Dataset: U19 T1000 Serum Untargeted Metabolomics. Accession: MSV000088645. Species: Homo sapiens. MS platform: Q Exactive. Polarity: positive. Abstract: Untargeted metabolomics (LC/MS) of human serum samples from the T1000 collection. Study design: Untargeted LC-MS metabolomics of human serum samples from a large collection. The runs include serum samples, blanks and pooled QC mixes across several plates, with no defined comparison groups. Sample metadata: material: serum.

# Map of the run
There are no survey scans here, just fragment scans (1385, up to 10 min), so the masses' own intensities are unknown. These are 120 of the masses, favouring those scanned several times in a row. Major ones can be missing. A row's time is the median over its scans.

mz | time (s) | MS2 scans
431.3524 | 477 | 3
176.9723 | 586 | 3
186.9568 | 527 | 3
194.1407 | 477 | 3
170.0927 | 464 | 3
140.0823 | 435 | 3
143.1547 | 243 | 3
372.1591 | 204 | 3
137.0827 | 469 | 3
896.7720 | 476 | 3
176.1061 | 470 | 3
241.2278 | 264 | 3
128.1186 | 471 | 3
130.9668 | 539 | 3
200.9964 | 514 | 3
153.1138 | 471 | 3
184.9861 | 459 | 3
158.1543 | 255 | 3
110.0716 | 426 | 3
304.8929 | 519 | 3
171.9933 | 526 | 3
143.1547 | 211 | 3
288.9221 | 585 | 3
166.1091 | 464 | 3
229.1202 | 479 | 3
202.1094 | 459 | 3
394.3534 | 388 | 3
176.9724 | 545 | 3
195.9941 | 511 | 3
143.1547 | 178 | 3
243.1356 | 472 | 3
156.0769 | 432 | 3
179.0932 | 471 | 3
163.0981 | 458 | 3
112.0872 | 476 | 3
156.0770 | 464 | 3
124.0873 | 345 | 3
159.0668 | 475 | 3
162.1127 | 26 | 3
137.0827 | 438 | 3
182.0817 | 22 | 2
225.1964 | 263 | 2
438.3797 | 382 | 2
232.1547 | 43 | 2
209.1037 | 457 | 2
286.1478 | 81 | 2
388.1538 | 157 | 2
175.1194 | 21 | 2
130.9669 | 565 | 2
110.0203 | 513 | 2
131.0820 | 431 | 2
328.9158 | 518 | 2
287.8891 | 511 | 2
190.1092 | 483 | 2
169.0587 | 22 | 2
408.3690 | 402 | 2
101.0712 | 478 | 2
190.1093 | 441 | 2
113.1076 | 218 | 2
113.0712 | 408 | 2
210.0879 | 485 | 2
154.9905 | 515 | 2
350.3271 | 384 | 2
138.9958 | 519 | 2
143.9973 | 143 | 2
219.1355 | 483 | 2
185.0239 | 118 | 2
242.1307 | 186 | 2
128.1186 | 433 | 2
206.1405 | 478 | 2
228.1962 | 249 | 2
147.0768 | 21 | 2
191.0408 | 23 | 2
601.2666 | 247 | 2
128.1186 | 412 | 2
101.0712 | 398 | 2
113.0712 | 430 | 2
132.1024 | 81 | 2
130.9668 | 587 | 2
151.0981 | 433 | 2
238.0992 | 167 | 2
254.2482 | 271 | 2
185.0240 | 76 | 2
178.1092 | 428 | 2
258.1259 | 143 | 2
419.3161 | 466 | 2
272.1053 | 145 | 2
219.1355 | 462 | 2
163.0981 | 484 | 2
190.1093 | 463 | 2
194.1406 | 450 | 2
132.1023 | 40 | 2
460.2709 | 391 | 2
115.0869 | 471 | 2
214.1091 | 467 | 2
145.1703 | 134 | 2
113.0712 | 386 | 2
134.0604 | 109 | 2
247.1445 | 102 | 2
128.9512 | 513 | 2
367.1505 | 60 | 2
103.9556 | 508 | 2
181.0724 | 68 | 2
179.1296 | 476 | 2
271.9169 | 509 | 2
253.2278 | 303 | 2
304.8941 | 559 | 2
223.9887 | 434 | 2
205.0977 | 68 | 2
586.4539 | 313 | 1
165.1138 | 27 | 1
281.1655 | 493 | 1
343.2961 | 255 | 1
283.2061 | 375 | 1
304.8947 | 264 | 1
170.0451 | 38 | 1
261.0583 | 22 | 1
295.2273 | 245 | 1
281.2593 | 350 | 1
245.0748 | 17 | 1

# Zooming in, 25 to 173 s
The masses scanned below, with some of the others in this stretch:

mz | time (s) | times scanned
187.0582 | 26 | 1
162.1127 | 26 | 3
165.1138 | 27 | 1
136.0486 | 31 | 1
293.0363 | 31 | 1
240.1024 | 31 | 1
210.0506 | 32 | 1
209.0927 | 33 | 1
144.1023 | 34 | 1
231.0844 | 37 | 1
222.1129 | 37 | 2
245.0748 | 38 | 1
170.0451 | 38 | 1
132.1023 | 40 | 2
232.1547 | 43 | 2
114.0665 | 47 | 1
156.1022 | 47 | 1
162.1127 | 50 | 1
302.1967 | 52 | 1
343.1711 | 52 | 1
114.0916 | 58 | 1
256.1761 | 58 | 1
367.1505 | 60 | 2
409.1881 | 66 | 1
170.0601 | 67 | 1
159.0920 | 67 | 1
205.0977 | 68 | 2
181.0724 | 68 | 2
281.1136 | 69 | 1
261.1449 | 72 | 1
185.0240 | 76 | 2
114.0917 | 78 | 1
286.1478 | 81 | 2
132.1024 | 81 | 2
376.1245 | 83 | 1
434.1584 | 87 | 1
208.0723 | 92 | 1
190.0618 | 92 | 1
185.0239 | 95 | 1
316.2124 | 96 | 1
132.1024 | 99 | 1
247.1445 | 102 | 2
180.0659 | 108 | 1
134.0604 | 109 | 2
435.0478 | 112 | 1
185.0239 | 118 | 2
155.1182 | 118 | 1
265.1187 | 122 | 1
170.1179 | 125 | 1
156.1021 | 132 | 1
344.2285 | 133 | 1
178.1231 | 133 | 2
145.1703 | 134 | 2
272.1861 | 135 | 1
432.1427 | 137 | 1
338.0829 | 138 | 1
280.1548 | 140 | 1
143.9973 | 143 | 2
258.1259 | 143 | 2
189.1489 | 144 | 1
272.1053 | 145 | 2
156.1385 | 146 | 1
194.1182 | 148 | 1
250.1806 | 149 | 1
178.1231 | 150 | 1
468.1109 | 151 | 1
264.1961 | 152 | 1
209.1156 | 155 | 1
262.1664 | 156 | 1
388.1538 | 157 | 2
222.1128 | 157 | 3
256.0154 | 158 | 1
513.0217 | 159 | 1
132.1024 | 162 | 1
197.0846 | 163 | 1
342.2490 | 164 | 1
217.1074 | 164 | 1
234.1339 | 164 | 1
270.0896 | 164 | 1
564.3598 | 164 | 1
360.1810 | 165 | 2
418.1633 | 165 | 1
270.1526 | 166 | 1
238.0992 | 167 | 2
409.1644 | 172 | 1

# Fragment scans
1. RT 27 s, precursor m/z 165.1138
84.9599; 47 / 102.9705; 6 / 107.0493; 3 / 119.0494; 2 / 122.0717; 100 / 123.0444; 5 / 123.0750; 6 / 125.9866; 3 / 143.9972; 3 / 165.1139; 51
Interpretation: Ion C8H13N4+, likely [M+H]+ of C8H12N4; structure open.
Fragment ions:
165.1139 = C8H13N4+ (precursor)
122.0717 = C6H8N3+
Chance of each structure for C8H12N4 [M+H]+:
0.41 Pyrimidinylpiperazine, c1cnc(N2CCNCC2)nc1
0.59 not listed

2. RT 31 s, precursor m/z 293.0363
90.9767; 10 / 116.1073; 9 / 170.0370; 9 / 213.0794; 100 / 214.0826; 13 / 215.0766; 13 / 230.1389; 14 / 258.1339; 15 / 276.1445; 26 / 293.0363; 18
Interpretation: Ion C10H14ClN2O4S+, likely [M+H]+ of C10H13ClN2O4S; structure open. Likely class: Diazinanes.
Fragment ions:
293.0363 = C10H14ClN2O4S+ (precursor)
213.0794 = C10H14ClN2O+
170.0370 = C8H9ClNO+
Chance of each structure for C10H13ClN2O4S [M+H]+:
0.09 O=S(=O)(O)Oc1cc(N2CCNCC2)ccc1Cl (in silico)
0.09 O=S(=O)(O)Oc1ccc(N2CCNCC2)cc1Cl (in silico)
0.82 not listed

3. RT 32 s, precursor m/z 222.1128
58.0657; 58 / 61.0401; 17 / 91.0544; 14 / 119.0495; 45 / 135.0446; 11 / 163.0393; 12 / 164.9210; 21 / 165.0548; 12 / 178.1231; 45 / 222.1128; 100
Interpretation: The ion is C12H16NO3+.
Fragment ions:
222.1128 = C12H16NO3+ (precursor)
178.1231 = C11H16NO+
165.0548 = C9H9O3+
163.0393 = C9H7O3+
135.0446 = C8H7O2+
119.0495 = C8H7O+
91.0544 = C7H7+
58.0657 = C3H8N+

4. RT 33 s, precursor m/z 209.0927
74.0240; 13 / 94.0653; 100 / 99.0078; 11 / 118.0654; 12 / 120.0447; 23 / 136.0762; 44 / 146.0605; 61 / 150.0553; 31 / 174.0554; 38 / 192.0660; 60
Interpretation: [M+H]+, C10H12N2O3, Nc1ccccc1C(=O)CC(N)C(=O)O, Kynurenine [level 2].
Fragment ions:
192.0660 = C10H10NO3+
174.0554 = C10H8NO2+
150.0553 = C8H8NO2+
146.0605 = C9H8NO+
136.0762 = C8H10NO+ from *CC(=O)c1ccccc1N
120.0447 = C7H6NO+ from *C(=O)c1ccccc1N
118.0654 = C8H8N+
99.0078 = C4H3O3+
94.0653 = C6H8N+ from *c1ccccc1N
74.0240 = C2H4NO2+

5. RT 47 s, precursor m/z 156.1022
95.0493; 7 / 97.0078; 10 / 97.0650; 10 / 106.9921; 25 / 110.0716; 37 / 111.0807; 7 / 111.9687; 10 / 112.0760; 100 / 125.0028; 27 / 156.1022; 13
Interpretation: The ion is C8H14NO2+.
Fragment ions:
156.1022 = C8H14NO2+ (precursor)
112.0760 = C6H10NO+
111.0807 = C7H11O+
97.0650 = C6H9O+
95.0493 = C6H7O+
Chance of each structure for C8H13NO2 [M+H]+:
0.07 2-(7-oxoazepan-2-yl)acetaldehyde, O=CCC1CCCCC(=O)N1
0.04 2-[(2S,4S)-4-methyl-6-oxopiperidin-2-yl]acetaldehyde, CC1CC(=O)NC(CC=O)C1
0.89 not listed

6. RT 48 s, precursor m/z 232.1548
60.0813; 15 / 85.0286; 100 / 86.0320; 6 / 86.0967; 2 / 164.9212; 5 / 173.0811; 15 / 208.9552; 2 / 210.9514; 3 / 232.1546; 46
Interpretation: Fragments are those of a acylcarnitine. Mass fits CAR 4:0, C11H21NO4, as [M+H]+.
Fragment ions:
232.1546 = C11H22NO4+ (precursor)
173.0811 = C8H13O4+
85.0286 = C4H5O2+
60.0813 = C3H10N+

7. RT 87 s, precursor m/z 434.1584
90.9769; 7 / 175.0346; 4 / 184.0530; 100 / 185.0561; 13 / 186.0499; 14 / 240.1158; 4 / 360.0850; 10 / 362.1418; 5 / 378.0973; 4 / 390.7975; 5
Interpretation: Ion C19H29ClNO8+, likely [M+H]+ of C19H28ClNO8; structure open.
Fragment ions:
360.0850 = C15H19ClNO7+
240.1158 = C13H19ClNO+
184.0530 = C9H11ClNO+

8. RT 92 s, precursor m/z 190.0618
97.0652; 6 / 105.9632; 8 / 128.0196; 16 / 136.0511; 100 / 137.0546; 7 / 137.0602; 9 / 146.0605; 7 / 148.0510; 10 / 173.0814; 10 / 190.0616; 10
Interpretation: Tentative composition C9H8N3O2+. This ion alone may not settle the call.
Fragment ions:
190.0616 = C9H8N3O2+ (precursor)
148.0510 = C7H6N3O+
136.0511 = C6H6N3O+

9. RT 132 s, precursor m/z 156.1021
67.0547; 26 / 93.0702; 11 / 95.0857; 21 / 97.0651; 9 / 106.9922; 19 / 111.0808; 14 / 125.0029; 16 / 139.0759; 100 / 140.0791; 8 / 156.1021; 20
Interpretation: The ion is C8H14NO2+.
Fragment ions:
156.1021 = C8H14NO2+ (precursor)
139.0759 = C8H11O2+
111.0808 = C7H11O+
97.0651 = C6H9O+
95.0857 = C7H11+
93.0702 = C7H9+
67.0547 = C5H7+

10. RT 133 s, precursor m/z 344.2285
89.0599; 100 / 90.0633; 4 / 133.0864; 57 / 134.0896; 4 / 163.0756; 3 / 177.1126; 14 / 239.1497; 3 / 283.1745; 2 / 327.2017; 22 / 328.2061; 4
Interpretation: Best structure, with high confidence: heptaethylene glycol, OCCOCCOCCOCCOCCOCCOCCO (C14H30O8, [M+NH4]+).
Fragment ions:
327.2017 = C14H31O8+
177.1126 = C8H17O4+ from *CCOCCOCCOCCO
133.0864 = C6H13O3+ from *CCOCCOCCO
89.0599 = C4H9O2+ from *CCOCCO
Chance of each structure for C14H30O8 [M+NH4]+:
0.96 heptaethylene glycol, OCCOCCOCCOCCOCCOCCOCCO
0.04 not listed

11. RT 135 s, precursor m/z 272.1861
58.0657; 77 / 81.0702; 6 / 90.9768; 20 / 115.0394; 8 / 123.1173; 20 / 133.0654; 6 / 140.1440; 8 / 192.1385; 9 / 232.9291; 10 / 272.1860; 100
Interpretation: Ion C14H26NO4+, likely [M+H]+ of C14H25NO4; structure open.
Fragment ions:
272.1860 = C14H26NO4+ (precursor)
192.1385 = C12H18NO+
140.1440 = C9H18N+
133.0654 = C9H9O+
123.1173 = C9H15+
115.0394 = C5H7O3+
81.0702 = C6H9+
58.0657 = C3H8N+
Chance of each structure for C14H25NO4 [M+H]+:
0.35 CC1(C)CC(OC(=O)CCCC(=O)O)CC(C)(C)N1
0.26 COC(=O)CCC(=O)OC1CC(C)(C)NC(C)(C)C1
0.05 CC(CC(=O)OC1CC(C)(C)NC(C)(C)C1)C(=O)O
0.34 not listed

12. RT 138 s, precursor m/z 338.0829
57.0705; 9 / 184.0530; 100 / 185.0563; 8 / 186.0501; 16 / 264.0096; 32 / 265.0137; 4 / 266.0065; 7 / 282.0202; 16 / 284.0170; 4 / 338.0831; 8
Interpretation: Ion C13H21ClNO5S+, likely [M+H]+ of C13H20ClNO5S; structure open.
Fragment ions:
338.0831 = C13H21ClNO5S+ (precursor)
282.0202 = C9H13ClNO5S+
264.0096 = C9H11ClNO4S+
186.0501 = C12H10S+•
184.0530 = C9H11ClNO+
57.0705 = C4H9+

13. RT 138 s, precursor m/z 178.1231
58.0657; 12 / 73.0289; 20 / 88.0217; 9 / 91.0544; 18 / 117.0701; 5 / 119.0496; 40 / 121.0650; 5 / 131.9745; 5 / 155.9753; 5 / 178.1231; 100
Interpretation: The ion is C11H16NO+.
Fragment ions:
178.1231 = C11H16NO+ (precursor)
121.0650 = C8H9O+
119.0496 = C8H7O+
117.0701 = C9H9+
91.0544 = C7H7+
58.0657 = C3H8N+
Chance of each structure for C11H16NO [M]+:
0.22 trimethyl(phenacyl)azanium, C[N+](C)(C)CC(=O)c1ccccc1
0.14 (2-formylphenyl)methyl-trimethylazanium, C[N+](C)(C)Cc1ccccc1C=O
0.10 (3-formylphenyl)methyl-trimethylazanium, C[N+](C)(C)Cc1cccc(C=O)c1
0.03 (4-formylphenyl)methyl-trimethylazanium, C[N+](C)(C)Cc1ccc(C=O)cc1
0.51 not listed

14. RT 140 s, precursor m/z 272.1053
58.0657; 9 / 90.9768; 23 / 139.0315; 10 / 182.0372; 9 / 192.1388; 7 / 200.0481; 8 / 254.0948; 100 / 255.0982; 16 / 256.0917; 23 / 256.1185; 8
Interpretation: Ion C13H19ClNO3+, likely [M+H]+ of C13H18ClNO3; structure open.
Fragment ions:
254.0948 = C13H17ClNO2+
200.0481 = C9H11ClNO2+
192.1388 = C12H18NO+
182.0372 = C9H9ClNO+
139.0315 = C8H8Cl+
58.0657 = C3H8N+
Chance of each structure for C13H18ClNO3 [M+H]+:
0.12 CC(NC(C)(CO)CO)C(=O)c1cccc(Cl)c1 (in silico)
0.04 CC1NC(C)(CO)COC1(O)c1cccc(Cl)c1 (in silico)
0.03 2-(3-chlorophenyl)-4-hydroxy-3,5,5-trimethylmorpholin-2-ol, CC1N(O)C(C)(C)COC1(O)c1cccc(Cl)c1
0.81 not listed

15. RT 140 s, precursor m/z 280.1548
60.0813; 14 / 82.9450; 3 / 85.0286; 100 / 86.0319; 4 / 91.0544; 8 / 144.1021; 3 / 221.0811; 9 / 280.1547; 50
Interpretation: Phenylacetyl-carnitine, C15H22NO4, [M]+, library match (level 2). SMILES C[N+](C)(C)CC(CC(=O)O)OC(=O)Cc1ccccc1.
Fragment ions:
280.1547 = C15H22NO4+ (precursor)
221.0811 = C12H13O4+ from *CC(CC(=O)O)OC(=O)Cc1ccccc1
144.1021 = C7H14NO2+
91.0544 = C7H7+ benzyl/tropylium
85.0286 = C4H5O2+ acylcarnitine marker
60.0813 = C3H10N+ protonated trimethylamine

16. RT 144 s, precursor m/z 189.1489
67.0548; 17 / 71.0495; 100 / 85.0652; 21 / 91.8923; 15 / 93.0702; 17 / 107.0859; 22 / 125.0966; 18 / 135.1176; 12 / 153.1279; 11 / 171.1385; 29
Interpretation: Ion C10H21O3+, likely [M+H]+ of C10H20O3; structure open.
Fragment ions:
171.1385 = C10H19O2+
153.1279 = C10H17O+
135.1176 = C10H15+
125.0966 = C8H13O+
107.0859 = C8H11+
93.0702 = C7H9+
85.0652 = C5H9O+
71.0495 = C4H7O+
67.0548 = C5H7+
Chance of each structure for C10H20O3 [M+H]+:
0.06 10-Hydroxydecanoic acid, O=C(O)CCCCCCCCCO
0.04 2,6-Dimethyl-7-octene-2,3,6-triol, C=CC(C)(O)CCC(O)C(C)(C)O
0.90 not listed

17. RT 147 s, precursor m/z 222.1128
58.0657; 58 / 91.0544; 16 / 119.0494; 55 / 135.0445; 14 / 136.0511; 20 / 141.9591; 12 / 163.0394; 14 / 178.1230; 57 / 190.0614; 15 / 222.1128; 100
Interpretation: The ion is C12H16NO3+.
Fragment ions:
222.1128 = C12H16NO3+ (precursor)
178.1230 = C11H16NO+
163.0394 = C9H7O3+
135.0445 = C8H7O2+
119.0494 = C8H7O+
91.0544 = C7H7+
58.0657 = C3H8N+

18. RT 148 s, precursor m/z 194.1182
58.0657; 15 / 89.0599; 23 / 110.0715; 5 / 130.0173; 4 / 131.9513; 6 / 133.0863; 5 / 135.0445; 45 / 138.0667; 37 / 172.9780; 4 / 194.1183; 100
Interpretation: The ion is C11H16NO2+.
Fragment ions:
194.1183 = C11H16NO2+ (precursor)
135.0445 = C8H7O2+
58.0657 = C3H8N+
Chance of each structure:
0.25 (4-carboxyphenyl)methyl-trimethylazanium, C[N+](C)(C)Cc1ccc(C(=O)O)cc1 as [M]+
0.19 (3-carboxyphenyl)methyl-trimethylazanium, C[N+](C)(C)Cc1cccc(C(=O)O)c1 as [M]+
0.06 1,3-Benzodioxolylbutanamine, CCC(N)Cc1ccc2c(c1)OCO2 as [M+H]+
0.50 not listed

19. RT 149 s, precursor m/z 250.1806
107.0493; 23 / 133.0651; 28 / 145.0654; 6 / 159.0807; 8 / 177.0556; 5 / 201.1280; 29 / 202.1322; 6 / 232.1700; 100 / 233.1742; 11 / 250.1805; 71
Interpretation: Level 2: N,O-Didesvenlafaxine | C15H23NO2 | [M+H]+ | CNCC(c1ccc(O)cc1)C1(O)CCCCC1.
Fragment ions:
250.1805 = C15H24NO2+ (precursor)
232.1700 = C15H22NO+
201.1280 = C14H17O+
133.0651 = C9H9O+
107.0493 = C7H7O+

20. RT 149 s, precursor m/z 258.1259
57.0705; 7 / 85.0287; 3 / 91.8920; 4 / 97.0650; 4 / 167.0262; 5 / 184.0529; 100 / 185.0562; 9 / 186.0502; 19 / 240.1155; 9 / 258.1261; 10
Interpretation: Ion C13H21ClNO2+, likely [M+H]+ of C13H20ClNO2; structure open.
Fragment ions:
258.1261 = C13H21ClNO2+ (precursor)
240.1155 = C13H19ClNO+
184.0529 = C9H11ClNO+
57.0705 = C4H9+
Chance of each structure for C13H20ClNO2 [M+H]+:
0.45 CC(NC(C)(C)C)C(O)c1ccc(O)c(Cl)c1
0.55 not listed

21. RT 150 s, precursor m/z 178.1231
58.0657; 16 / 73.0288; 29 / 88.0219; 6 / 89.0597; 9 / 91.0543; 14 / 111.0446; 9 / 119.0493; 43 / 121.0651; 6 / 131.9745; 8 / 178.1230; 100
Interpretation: The ion is C11H16NO+.
Fragment ions:
178.1230 = C11H16NO+ (precursor)
121.0651 = C8H9O+
119.0493 = C8H7O+
91.0543 = C7H7+
58.0657 = C3H8N+
Chance of each structure for C11H16NO [M]+:
0.22 trimethyl(phenacyl)azanium, C[N+](C)(C)CC(=O)c1ccccc1
0.14 (2-formylphenyl)methyl-trimethylazanium, C[N+](C)(C)Cc1ccccc1C=O
0.10 (3-formylphenyl)methyl-trimethylazanium, C[N+](C)(C)Cc1cccc(C=O)c1
0.03 (4-formylphenyl)methyl-trimethylazanium, C[N+](C)(C)Cc1ccc(C=O)cc1
0.51 not listed

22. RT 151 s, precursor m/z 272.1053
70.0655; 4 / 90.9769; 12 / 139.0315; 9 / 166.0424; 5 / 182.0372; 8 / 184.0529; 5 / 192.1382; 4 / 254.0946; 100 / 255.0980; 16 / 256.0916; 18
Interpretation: Ion C13H19ClNO3+, likely [M+H]+ of C13H18ClNO3; structure open.
Fragment ions:
254.0946 = C13H17ClNO2+
184.0529 = C9H11ClNO+
182.0372 = C9H9ClNO+
166.0424 = C9H9ClN+
139.0315 = C8H8Cl+
Chance of each structure for C13H18ClNO3 [M+H]+:
0.12 CC(NC(C)(CO)CO)C(=O)c1cccc(Cl)c1 (in silico)
0.04 CC1NC(C)(CO)COC1(O)c1cccc(Cl)c1 (in silico)
0.03 2-(3-chlorophenyl)-4-hydroxy-3,5,5-trimethylmorpholin-2-ol, CC1N(O)C(C)(C)COC1(O)c1cccc(Cl)c1
0.81 not listed

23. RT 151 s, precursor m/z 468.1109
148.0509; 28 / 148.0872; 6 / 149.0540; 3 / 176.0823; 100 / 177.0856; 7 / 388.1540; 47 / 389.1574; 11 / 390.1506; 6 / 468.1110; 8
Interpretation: Ion C19H23ClN5O5S+, likely [M+H]+ of C19H22ClN5O5S; structure open.
Fragment ions:
468.1110 = C19H23ClN5O5S+ (precursor)
388.1540 = C19H23ClN5O2+
176.0823 = C9H10N3O+
148.0872 = C8H10N3+
148.0509 = C7H6N3O+
Chance of each structure for C19H22ClN5O5S [M+H]+:
0.14 O=c1n(CCCN2CCN(c3ccc(OS(=O)(=O)O)c(Cl)c3)CC2)nc2ccccn12 (in silico)
0.08 O=c1n(CCCN2CCN(c3ccc(Cl)c(OS(=O)(=O)O)c3)CC2)nc2ccccn12 (in silico)
0.78 not listed

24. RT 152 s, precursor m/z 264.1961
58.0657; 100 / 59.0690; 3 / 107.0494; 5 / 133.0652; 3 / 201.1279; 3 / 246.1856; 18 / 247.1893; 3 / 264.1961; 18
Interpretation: [M+H]+, C16H25NO2, c1cc(O)ccc1C(CN(C)C)C1(O)CCCCC1, Desvenlafaxine [level 2].
Fragment ions:
264.1961 = C16H26NO2+ (precursor)
246.1856 = C16H24NO+
201.1279 = C14H17O+
133.0652 = C9H9O+
107.0494 = C7H7O+
58.0657 = C3H8N+ dimethyliminium

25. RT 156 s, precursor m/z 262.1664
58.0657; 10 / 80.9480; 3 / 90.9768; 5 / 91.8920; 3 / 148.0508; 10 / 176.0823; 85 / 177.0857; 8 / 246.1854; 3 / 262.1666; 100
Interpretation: Ion C13H20N5O+, likely [M+H]+ of C13H19N5O; structure open.
Fragment ions:
262.1666 = C13H20N5O+ (precursor)
176.0823 = C9H10N3O+
148.0508 = C7H6N3O+
58.0657 = C3H8N+
Chance of each structure for C13H19N5O [M+H]+:
0.15 O=c1n(CCCN2CCNCC2)nc2ccccn12 (in silico)
0.85 not listed

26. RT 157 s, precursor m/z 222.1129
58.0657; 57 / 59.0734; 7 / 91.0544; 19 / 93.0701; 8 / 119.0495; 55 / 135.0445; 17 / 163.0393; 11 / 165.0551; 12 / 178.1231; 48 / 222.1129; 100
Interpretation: The ion is C12H16NO3+.
Fragment ions:
222.1129 = C12H16NO3+ (precursor)
178.1231 = C11H16NO+
165.0551 = C9H9O3+
163.0393 = C9H7O3+
135.0445 = C8H7O2+
119.0495 = C8H7O+
93.0701 = C7H9+
91.0544 = C7H7+
58.0657 = C3H8N+

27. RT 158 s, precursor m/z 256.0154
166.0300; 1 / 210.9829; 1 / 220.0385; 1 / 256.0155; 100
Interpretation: Likely lamotrigine, Nc1nnc(-c2cccc(Cl)c2Cl)c(N)n1 (C9H7Cl2N5, [M+H]+).
Fragment ions:
256.0155 = C9H8Cl2N5+ (precursor)
220.0385 = C9H7ClN5+
166.0300 = C8H7ClN2+•
Chance of each structure for C9H7Cl2N5 [M+H]+:
0.83 lamotrigine, Nc1nnc(-c2cccc(Cl)c2Cl)c(N)n1
0.08 6-(2,4-dichlorophenyl)-1,2,4-triazine-3,5-diamine, Nc1nnc(-c2ccc(Cl)cc2Cl)c(N)n1
0.05 6-(2,6-dichlorophenyl)-1,2,4-triazine-3,5-diamine, Nc1nnc(-c2c(Cl)cccc2Cl)c(N)n1
0.04 not listed

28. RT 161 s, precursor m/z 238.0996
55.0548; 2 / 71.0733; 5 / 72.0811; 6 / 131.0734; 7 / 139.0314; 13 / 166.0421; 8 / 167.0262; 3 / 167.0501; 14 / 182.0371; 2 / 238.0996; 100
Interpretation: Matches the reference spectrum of Radafaxine. Formula C13H18ClNO2, ion [M+H-H2O]+, structure c1(C2(O)OCC(C)(C)NC2C)cccc(Cl)c1.
Fragment ions:
238.0996 = C13H17ClNO+ (precursor)
182.0371 = C9H9ClNO+
167.0501 = C9H10ClN+•
167.0262 = C9H8ClO+
166.0421 = C9H9ClN+
139.0314 = C8H8Cl+
131.0734 = C9H9N+•
72.0811 = C4H10N+
55.0548 = C4H7+

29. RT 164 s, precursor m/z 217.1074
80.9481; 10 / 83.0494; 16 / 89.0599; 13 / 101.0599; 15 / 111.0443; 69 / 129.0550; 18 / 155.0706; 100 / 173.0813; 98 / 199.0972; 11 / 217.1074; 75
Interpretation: The ion is C10H17O5+.
Fragment ions:
217.1074 = C10H17O5+ (precursor)
199.0972 = C10H15O4+
173.0813 = C8H13O4+
155.0706 = C8H11O3+
129.0550 = C6H9O3+
111.0443 = C6H7O2+
101.0599 = C5H9O2+
89.0599 = C4H9O2+
83.0494 = C5H7O+

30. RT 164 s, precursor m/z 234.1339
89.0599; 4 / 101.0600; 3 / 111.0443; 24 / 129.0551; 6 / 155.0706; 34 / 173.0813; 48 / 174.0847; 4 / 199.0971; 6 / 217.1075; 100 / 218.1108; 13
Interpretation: The ion is C10H20NO5+.
Fragment ions:
217.1075 = C10H17O5+
199.0971 = C10H15O4+
173.0813 = C8H13O4+
155.0706 = C8H11O3+
129.0551 = C6H9O3+
111.0443 = C6H7O2+
89.0599 = C4H9O2+

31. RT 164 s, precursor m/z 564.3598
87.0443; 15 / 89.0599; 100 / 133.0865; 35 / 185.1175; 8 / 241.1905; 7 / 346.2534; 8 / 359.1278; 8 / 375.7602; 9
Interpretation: Best structure, with high confidence: dodecaethylene glycol, OCCOCCOCCOCCOCCOCCOCCOCCOCCOCCOCCOCCO (C24H50O13, [M+NH4]+).
Fragment ions:
185.1175 = C10H17O3+
133.0865 = C6H13O3+ from *CCOCCOCCO
89.0599 = C4H9O2+ from *CCOCCO
87.0443 = C4H7O2+
Chance of each structure for C24H50O13 [M+NH4]+:
0.93 dodecaethylene glycol, OCCOCCOCCOCCOCCOCCOCCOCCOCCOCCOCCOCCO
0.07 not listed

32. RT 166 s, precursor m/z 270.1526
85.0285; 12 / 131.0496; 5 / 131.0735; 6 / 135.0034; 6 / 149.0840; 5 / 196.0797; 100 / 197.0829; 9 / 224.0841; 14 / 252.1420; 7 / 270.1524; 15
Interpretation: Ion C14H24NO2S+, likely [M+H]+ of C14H23NO2S; structure open.
Fragment ions:
270.1524 = C14H24NO2S+ (precursor)
252.1420 = C14H22NOS+
196.0797 = C10H14NOS+
131.0496 = C9H7O+
85.0285 = C4H5O2+
Chance of each structure for C14H23NO2S [M+H]+:
0.13 CSc1cc(C(O)C(C)NC(C)(C)C)ccc1O (in silico)
0.87 not listed

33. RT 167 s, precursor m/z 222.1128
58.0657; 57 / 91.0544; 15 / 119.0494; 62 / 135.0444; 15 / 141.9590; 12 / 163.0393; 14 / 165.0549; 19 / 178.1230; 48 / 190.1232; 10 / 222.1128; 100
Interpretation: The ion is C12H16NO3+.
Fragment ions:
222.1128 = C12H16NO3+ (precursor)
178.1230 = C11H16NO+
165.0549 = C9H9O3+
163.0393 = C9H7O3+
135.0444 = C8H7O2+
119.0494 = C8H7O+
91.0544 = C7H7+
58.0657 = C3H8N+

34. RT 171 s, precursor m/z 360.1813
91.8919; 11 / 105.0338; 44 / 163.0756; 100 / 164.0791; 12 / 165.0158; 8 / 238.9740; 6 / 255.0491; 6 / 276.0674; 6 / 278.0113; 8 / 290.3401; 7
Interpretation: Tentative composition C20H26NO5+. A better scan would help confirm this.
Fragment ions:
163.0756 = C10H11O2+
105.0338 = C7H5O+

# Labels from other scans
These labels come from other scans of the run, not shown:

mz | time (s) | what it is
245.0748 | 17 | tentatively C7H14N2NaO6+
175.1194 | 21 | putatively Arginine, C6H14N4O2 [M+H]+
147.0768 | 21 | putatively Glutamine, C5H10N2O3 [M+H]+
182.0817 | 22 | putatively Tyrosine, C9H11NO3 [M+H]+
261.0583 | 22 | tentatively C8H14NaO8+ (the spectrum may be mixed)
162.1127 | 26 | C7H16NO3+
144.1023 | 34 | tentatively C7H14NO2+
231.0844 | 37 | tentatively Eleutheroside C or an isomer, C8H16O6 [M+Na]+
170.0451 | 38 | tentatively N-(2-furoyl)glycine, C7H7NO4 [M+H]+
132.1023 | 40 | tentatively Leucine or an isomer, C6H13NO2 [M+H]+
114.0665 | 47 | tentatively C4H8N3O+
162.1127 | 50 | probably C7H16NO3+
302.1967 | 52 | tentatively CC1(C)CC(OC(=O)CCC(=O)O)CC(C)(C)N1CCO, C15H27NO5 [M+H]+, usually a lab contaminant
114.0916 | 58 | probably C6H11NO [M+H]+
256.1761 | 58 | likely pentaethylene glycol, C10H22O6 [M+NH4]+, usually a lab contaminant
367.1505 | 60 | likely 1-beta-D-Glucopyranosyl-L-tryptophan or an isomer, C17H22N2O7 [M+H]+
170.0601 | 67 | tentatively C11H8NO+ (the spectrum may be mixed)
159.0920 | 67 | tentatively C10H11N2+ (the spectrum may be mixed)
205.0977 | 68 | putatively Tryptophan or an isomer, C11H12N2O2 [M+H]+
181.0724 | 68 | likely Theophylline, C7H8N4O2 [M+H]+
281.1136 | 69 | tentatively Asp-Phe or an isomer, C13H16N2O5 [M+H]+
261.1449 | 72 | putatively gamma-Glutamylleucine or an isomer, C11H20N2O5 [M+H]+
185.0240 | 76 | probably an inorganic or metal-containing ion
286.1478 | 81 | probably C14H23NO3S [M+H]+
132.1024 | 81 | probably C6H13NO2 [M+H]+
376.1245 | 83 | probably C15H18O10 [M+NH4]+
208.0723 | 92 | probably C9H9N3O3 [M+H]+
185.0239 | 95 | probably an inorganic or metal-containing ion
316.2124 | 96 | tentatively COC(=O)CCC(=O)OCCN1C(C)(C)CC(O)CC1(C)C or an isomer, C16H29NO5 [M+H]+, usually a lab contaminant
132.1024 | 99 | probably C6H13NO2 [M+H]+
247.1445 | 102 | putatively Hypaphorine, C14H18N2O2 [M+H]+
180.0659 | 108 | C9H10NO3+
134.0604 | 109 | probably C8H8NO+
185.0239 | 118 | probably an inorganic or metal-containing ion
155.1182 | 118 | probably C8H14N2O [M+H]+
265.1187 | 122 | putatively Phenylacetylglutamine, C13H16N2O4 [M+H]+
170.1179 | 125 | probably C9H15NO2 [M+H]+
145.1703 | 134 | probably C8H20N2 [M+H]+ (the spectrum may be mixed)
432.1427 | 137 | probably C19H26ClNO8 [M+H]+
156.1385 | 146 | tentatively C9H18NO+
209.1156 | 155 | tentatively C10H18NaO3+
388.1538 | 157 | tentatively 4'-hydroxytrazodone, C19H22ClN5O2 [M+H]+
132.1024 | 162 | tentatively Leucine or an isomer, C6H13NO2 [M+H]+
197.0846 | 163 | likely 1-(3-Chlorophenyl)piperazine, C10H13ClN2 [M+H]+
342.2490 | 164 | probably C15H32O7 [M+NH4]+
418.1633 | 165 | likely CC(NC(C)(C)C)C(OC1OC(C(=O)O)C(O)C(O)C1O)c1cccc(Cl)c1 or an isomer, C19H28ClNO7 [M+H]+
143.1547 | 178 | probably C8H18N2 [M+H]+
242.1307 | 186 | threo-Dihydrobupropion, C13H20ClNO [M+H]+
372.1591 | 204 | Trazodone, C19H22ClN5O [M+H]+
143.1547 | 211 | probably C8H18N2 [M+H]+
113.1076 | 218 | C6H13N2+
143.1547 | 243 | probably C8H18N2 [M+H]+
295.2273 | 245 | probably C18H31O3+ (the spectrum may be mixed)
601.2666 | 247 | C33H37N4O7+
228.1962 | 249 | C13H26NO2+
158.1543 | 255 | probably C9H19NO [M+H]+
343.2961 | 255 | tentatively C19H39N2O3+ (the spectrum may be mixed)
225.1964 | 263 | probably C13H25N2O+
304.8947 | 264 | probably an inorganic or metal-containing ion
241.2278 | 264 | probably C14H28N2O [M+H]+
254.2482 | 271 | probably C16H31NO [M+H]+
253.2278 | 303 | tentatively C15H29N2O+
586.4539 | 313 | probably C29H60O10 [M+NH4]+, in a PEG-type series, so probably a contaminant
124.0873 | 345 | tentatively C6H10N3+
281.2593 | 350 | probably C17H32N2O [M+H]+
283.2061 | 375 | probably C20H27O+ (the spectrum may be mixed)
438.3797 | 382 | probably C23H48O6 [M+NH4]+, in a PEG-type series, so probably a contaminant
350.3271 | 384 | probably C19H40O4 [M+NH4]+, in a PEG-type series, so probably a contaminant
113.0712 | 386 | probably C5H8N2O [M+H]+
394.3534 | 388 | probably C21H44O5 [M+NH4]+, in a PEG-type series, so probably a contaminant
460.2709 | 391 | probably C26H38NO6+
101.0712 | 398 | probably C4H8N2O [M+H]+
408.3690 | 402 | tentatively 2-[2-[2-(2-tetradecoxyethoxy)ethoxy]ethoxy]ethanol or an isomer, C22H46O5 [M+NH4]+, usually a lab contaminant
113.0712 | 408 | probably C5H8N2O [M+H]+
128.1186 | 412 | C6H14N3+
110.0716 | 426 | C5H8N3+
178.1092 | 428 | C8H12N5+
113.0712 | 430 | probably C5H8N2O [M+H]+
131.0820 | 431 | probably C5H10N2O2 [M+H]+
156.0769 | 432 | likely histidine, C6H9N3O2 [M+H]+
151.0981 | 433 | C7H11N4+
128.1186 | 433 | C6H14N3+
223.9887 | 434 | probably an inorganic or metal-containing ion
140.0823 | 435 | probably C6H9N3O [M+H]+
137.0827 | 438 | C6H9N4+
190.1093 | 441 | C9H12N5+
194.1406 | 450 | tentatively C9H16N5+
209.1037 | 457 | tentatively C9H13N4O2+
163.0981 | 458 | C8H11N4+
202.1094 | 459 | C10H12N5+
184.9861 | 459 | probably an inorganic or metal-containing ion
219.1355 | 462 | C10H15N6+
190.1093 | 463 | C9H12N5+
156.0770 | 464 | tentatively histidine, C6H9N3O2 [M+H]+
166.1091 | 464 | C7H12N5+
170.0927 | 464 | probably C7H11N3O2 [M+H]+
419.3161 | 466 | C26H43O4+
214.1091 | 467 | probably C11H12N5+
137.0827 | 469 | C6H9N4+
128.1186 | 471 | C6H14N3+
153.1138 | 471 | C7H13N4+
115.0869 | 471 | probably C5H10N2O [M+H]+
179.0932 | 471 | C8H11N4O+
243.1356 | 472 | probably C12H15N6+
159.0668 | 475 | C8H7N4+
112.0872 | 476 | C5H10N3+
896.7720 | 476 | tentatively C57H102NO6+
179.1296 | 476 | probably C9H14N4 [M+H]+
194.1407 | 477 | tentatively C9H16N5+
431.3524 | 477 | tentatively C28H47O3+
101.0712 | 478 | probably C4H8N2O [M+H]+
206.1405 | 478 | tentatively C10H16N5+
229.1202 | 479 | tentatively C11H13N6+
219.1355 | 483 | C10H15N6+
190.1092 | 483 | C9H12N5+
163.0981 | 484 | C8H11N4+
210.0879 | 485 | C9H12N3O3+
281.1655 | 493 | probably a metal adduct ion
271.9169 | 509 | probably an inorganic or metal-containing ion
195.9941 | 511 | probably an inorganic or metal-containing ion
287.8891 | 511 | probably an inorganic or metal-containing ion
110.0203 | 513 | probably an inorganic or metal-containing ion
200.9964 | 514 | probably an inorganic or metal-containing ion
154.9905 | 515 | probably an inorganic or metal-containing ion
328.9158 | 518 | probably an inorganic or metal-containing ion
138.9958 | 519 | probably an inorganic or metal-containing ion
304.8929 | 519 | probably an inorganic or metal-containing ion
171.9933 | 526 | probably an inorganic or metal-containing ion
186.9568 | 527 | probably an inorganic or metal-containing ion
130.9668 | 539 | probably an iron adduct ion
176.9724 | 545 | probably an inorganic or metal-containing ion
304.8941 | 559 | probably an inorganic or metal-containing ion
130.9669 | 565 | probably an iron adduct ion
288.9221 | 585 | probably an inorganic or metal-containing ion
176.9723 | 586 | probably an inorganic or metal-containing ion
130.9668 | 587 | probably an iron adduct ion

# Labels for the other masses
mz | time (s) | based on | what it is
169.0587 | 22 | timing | probably [M+Na]+ of the molecule that gives 147.0768 (putatively Glutamine)
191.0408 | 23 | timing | probably [M+2Na-H]+ of the molecule that gives 147.0768 (putatively Glutamine)
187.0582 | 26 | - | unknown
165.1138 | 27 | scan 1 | probably C8H12N4 [M+H]+
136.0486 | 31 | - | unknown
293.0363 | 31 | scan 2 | probably C10H13ClN2O4S [M+H]+
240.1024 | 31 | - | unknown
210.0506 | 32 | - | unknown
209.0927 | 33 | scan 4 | putatively Kynurenine, C10H12N2O3 [M+H]+
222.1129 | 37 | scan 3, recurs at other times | C12H16NO3+ (perhaps background, or a peak's tail)
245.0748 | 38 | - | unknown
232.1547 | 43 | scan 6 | CAR 4:0, C11H21NO4 [M+H]+
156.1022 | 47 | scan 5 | C8H14NO2+
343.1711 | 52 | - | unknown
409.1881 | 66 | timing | probably [2M+H]+ of the molecule that gives 205.0977 (putatively Tryptophan or an isomer)
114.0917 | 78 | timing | probably [M+H-H2O]+ of the molecule that gives 132.1024 (C6H13NO2)
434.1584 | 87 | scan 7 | probably C19H28ClNO8 [M+H]+
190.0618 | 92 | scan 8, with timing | probably [M+H-H2O]+ of the molecule that gives 208.0723 (C9H9N3O3)
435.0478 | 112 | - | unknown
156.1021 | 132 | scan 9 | C8H14NO2+
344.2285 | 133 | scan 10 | heptaethylene glycol, C14H30O8 [M+NH4]+, usually a lab contaminant
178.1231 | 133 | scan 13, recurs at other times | C11H16NO+ (perhaps background, or a peak's tail)
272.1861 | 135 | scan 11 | probably C14H25NO4 [M+H]+
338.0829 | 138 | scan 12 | probably C13H20ClNO5S [M+H]+
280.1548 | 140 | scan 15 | putatively Phenylacetyl-carnitine, C15H22NO4 [M]+
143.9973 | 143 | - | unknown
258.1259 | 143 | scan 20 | probably C13H20ClNO2 [M+H]+
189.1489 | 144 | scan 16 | probably C10H20O3 [M+H]+
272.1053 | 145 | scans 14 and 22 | probably C13H18ClNO3 [M+H]+
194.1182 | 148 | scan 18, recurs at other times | C11H16NO2+ (perhaps background, or a peak's tail)
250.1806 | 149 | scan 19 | putatively N,O-Didesvenlafaxine, C15H23NO2 [M+H]+
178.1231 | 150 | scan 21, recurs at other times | C11H16NO+ (perhaps background, or a peak's tail)
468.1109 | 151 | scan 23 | probably C19H22ClN5O5S [M+H]+
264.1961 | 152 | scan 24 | putatively Desvenlafaxine, C16H25NO2 [M+H]+
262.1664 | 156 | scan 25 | probably C13H19N5O [M+H]+
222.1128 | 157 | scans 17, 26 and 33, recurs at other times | C12H16NO3+ (perhaps background, or a peak's tail)
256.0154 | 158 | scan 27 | likely lamotrigine, C9H7Cl2N5 [M+H]+
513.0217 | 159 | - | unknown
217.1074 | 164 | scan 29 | C10H17O5+
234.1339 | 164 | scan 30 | C10H20NO5+
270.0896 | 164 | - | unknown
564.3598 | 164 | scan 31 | dodecaethylene glycol, C24H50O13 [M+NH4]+, usually a lab contaminant
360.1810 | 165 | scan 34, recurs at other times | tentatively C20H26NO5+ (perhaps background, or a peak's tail)
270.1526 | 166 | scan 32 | probably C14H23NO2S [M+H]+
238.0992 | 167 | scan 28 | putatively Radafaxine, C13H18ClNO2 [M+H-H2O]+
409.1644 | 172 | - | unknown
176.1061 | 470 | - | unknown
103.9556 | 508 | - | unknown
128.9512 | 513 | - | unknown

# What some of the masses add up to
- At 21 s, 3 masses probably come from one molecule, putatively Glutamine (C5H10N2O3): 147.0768 [M+H]+, 169.0587 [M+Na]+ and 191.0408 [M+2Na-H]+.
- At 68 s, 2 masses probably come from one molecule, putatively Tryptophan or an isomer (C11H12N2O2): 205.0977 [M+H]+ and 409.1881 [2M+H]+.
- At 81 s, 2 masses probably come from one molecule, C6H13NO2: 132.1024 [M+H]+ and 114.0917 [M+H-H2O]+.
- At 92 s, 2 masses probably come from one molecule, C9H9N3O3: 208.0723 [M+H]+ and 190.0618 [M+H-H2O]+.